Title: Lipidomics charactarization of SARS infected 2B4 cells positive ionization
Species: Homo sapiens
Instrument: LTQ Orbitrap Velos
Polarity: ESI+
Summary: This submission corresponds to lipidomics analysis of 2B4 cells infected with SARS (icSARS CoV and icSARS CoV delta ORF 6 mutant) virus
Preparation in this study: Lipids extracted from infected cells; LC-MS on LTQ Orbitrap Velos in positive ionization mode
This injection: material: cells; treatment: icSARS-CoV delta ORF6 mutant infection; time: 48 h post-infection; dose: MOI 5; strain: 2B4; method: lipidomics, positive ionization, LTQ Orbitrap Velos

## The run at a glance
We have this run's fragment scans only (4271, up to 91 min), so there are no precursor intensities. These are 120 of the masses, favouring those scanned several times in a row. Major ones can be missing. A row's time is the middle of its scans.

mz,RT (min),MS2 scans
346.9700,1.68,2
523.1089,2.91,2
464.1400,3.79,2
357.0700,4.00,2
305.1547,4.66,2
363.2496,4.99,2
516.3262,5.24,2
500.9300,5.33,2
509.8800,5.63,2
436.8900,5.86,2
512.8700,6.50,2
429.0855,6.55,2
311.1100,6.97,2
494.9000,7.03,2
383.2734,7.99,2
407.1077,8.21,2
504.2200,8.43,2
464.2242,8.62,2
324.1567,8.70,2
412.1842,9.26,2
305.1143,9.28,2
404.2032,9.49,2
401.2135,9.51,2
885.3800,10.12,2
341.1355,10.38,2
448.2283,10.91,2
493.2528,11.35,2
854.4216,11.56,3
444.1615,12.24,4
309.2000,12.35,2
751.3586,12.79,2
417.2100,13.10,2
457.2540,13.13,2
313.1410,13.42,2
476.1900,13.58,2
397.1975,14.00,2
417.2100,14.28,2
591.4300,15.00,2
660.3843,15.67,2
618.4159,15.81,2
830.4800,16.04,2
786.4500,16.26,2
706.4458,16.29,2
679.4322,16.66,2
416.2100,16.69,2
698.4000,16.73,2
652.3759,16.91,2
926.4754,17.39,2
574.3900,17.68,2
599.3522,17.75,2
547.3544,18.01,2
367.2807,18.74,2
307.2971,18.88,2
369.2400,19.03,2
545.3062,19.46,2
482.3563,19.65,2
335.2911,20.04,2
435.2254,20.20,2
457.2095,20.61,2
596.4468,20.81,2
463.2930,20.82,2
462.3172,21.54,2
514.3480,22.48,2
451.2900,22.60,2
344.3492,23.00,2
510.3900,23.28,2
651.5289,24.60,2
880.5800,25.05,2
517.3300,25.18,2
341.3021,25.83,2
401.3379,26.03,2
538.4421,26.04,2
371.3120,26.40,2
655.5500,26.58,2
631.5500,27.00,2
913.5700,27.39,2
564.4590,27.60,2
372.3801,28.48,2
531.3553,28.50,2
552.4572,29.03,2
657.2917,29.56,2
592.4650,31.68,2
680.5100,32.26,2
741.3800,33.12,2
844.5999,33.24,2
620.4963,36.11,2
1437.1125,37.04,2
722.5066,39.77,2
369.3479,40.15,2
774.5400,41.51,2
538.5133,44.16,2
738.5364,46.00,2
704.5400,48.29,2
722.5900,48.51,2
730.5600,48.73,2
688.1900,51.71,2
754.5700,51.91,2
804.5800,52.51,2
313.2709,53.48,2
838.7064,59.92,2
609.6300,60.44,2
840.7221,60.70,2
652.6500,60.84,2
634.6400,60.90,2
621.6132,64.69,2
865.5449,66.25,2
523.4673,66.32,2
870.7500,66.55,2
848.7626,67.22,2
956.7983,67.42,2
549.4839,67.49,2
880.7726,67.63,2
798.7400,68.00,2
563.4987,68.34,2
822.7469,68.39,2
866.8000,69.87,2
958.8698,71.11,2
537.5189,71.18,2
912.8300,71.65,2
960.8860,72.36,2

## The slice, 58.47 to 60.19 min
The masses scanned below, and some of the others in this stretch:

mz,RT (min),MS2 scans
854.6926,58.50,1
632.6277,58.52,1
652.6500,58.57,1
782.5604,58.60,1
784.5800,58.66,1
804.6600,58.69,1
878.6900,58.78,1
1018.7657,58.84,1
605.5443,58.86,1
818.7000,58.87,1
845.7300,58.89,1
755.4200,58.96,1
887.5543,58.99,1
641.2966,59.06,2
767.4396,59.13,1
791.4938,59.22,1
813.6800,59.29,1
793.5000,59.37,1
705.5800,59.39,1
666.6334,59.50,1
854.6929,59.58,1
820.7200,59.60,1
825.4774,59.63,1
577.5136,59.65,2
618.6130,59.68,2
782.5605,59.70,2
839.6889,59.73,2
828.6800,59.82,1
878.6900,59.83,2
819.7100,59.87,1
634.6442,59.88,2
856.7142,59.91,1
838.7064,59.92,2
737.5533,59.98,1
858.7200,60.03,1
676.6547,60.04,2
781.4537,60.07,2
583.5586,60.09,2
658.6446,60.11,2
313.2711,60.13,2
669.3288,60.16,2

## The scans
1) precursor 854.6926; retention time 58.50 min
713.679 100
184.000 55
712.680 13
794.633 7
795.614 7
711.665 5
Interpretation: Ion formula probably C50H97NO7P+. This scan alone may not settle the call.

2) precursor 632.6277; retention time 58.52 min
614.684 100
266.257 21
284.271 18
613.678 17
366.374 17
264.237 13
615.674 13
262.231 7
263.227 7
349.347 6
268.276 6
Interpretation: The ion is C42H82NO2+. This scan alone may not settle the call.

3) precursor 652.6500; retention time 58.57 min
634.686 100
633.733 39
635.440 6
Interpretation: Reads as inorganic or metal-containing ion. This scan alone may not settle the call. (p = 0.78)

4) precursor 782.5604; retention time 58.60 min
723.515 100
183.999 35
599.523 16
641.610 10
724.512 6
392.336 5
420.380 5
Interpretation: The ion is C42H82NNaO8P+. This scan alone may not settle the call.

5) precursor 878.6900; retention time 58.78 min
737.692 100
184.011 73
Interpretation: Ion formula probably C52H97NO7P+. This scan alone may not settle the call. (p = 0.70)

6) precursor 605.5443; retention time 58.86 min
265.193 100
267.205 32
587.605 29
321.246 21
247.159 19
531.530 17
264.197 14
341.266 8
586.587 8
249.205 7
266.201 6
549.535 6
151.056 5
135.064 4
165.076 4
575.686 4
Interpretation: The ion is C39H73O4+. This scan alone may not settle the call.

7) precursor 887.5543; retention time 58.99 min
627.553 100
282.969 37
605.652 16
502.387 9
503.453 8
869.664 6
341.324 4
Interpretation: C45H85NaO13P+; most likely C45H85O13P as [M+Na]+. No structure assigned. (p = 0.91). Class: Glycerophospholipids. This scan alone may not settle the call.
Peak assignments:
- m/z 627.553 C38H75O6+

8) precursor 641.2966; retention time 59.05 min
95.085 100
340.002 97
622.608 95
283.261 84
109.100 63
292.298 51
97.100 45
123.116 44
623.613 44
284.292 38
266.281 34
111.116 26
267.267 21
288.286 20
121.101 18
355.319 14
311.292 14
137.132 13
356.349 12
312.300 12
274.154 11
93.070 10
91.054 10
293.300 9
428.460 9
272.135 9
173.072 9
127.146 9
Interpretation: Ion formula probably C28H49O16+. (p = 0.55).
Peak assignments:
- m/z 91.054 C7H7+
- m/z 93.070 C7H9+
- m/z 95.085 C7H11+
- m/z 97.100 C7H13+
- m/z 109.100 C8H13+
- m/z 111.116 C8H15+
- m/z 121.101 C9H13+
- m/z 123.116 C9H15+
- m/z 137.132 C10H17+
- m/z 267.267 C18H35O+
- m/z 274.154 C17H22O3+•
- m/z 283.261 C18H35O2+
- m/z 311.292 C20H39O2+
- m/z 340.002 C13H8O11+•

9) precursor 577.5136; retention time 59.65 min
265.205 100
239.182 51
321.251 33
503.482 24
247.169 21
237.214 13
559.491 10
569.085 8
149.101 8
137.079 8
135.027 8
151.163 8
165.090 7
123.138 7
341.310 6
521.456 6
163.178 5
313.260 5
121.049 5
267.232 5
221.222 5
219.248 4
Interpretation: Ion formula probably C37H69O4+. This scan alone may not settle the call.

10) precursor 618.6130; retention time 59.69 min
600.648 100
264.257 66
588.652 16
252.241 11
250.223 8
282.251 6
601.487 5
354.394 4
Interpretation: Reads as inorganic or metal-containing ion. (p = 0.80)

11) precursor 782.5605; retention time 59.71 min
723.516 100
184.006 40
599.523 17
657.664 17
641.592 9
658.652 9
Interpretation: The ion is C42H82NNaO8P+. This scan alone may not settle the call.

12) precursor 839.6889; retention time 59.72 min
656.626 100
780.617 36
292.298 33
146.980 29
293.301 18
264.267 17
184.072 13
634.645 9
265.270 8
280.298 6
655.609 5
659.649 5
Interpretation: C47H97N2NaO6P+; most likely C47H97N2O6P as [M+Na]+. No structure assigned. (p = 0.72). Class: Sphingolipids.
Peak assignments:
- m/z 146.980 C2H5NaO4P+
- m/z 264.267 C18H34N+
- m/z 280.298 C19H38N+
- m/z 292.298 C20H38N+
- m/z 634.645 C42H84NO2+
- m/z 656.626 C42H83NNaO2+ loss of C5H14NO4P
- m/z 780.617 C44H88NNaO6P+ loss of C3H9N

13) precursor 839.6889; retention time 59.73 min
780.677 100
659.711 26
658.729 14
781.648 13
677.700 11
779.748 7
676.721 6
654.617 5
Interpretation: C47H97N2NaO6P+; most likely C47H97N2O6P as [M+Na]+. No structure assigned. (p = 0.71). Class: Sphingolipids. This scan alone may not settle the call.
Peak assignments:
- m/z 659.711 C45H91N2+ loss of C2H6NaO6P
- m/z 781.648 C44H91N2NaO5P+ loss of C3H6O

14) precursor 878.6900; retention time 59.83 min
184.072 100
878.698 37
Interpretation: C52H97NO7P+; most likely C52H96NO7P as [M+H]+. No structure assigned. (p = 0.81).
Peak assignments:
- m/z 184.072 C5H15NO4P+
- m/z 878.698 precursor

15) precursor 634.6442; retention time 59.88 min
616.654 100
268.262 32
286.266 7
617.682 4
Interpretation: The ion is C42H84NO2+. This scan alone may not settle the call. Some main peaks are unassigned, so the spectrum may be mixed.

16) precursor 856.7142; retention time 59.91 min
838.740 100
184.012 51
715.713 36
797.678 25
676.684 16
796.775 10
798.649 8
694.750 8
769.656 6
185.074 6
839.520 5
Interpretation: Ion formula probably C50H98NO9+. This scan alone may not settle the call. Some main peaks are unassigned, so the spectrum may be mixed.

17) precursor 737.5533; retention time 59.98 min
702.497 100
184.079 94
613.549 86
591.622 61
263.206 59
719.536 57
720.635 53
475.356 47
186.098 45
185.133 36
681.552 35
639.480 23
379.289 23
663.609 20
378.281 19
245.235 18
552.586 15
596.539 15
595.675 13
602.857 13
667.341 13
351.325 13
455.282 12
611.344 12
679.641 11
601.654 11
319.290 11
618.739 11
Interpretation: Ion formula probably C42H78N2O6P+. This scan alone may not settle the call.

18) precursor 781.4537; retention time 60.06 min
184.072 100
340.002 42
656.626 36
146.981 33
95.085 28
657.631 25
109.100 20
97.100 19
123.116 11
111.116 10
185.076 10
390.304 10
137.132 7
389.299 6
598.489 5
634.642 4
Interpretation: Small ions: 137.132 C10H17+, 123.116 C9H15+, 111.116 C8H15+, 109.100 C8H13+, 97.100 C7H13+, 95.085 C7H11+. No confident formula. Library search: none.

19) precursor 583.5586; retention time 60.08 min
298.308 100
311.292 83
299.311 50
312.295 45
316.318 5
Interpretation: Ion formula probably C37H75O4+. This scan alone may not settle the call.

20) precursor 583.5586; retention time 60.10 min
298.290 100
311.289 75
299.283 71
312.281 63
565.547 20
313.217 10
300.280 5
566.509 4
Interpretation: Ion formula probably C37H75O4+. This scan alone may not settle the call.

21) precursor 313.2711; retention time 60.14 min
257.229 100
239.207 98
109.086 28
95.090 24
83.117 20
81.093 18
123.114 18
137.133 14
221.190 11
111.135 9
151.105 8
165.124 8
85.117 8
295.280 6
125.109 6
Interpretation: Ion formula probably C19H37O3+. This scan alone may not settle the call. Some main peaks are unassigned, so the spectrum may be mixed.

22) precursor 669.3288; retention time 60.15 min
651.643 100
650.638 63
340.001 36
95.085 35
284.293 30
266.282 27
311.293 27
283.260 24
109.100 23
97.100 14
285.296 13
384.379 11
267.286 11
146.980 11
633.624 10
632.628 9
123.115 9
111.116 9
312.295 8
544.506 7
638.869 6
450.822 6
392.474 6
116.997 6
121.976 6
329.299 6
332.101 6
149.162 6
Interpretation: Small ions: 111.116 C8H15+, 109.100 C8H13+, 97.100 C7H13+, 95.085 C7H11+. No confident formula. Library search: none.

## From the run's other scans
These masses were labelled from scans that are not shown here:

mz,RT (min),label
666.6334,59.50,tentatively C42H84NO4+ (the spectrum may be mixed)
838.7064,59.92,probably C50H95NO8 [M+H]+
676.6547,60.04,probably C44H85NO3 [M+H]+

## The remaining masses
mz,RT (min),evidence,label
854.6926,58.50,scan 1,tentatively C50H97NO7P+
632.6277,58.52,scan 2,probably C42H82NO2+
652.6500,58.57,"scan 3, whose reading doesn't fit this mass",unlabelled
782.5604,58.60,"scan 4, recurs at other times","probably C42H82NNaO8P+ (perhaps background, or a peak's tail)"
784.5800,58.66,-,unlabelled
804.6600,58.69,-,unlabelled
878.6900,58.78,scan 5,tentatively C52H97NO7P+
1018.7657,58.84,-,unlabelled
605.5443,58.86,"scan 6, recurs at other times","probably C39H73O4+ (perhaps background, or a peak's tail)"
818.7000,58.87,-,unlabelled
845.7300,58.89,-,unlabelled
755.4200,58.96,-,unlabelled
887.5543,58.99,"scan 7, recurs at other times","probably C45H85O13P [M+Na]+ (perhaps background, or a peak's tail)"
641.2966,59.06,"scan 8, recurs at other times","tentatively C28H49O16+ (perhaps background, or a peak's tail)"
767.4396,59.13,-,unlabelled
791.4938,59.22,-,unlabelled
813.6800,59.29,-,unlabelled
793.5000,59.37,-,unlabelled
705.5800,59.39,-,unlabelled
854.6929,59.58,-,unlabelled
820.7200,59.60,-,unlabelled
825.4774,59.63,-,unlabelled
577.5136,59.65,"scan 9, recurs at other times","tentatively C37H69O4+ (perhaps background, or a peak's tail)"
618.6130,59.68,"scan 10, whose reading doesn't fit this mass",unlabelled
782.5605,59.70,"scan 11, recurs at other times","probably C42H82NNaO8P+ (perhaps background, or a peak's tail)"
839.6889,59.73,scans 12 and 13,probably C47H97N2O6P [M+Na]+
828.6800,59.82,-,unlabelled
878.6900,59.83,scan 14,probably C52H96NO7P [M+H]+
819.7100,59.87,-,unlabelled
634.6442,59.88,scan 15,probably C42H84NO2+ (the spectrum may be mixed)
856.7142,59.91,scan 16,tentatively C50H98NO9+ (the spectrum may be mixed)
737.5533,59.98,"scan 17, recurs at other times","tentatively C42H78N2O6P+ (perhaps background, or a peak's tail)"
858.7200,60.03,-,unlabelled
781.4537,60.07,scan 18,unlabelled
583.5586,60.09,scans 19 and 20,tentatively C37H75O4+
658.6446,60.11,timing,probably [M+H-H2O]+ of the molecule that gives 676.6547 (C44H85NO3)
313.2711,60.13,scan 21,tentatively C19H37O3+ (the spectrum may be mixed)
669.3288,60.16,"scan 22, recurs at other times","unlabelled (perhaps background, or a peak's tail)"

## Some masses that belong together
- At 60.04 min, 2 masses probably come from one molecule, C44H85NO3: 676.6547 [M+H]+ and 658.6446 [M+H-H2O]+.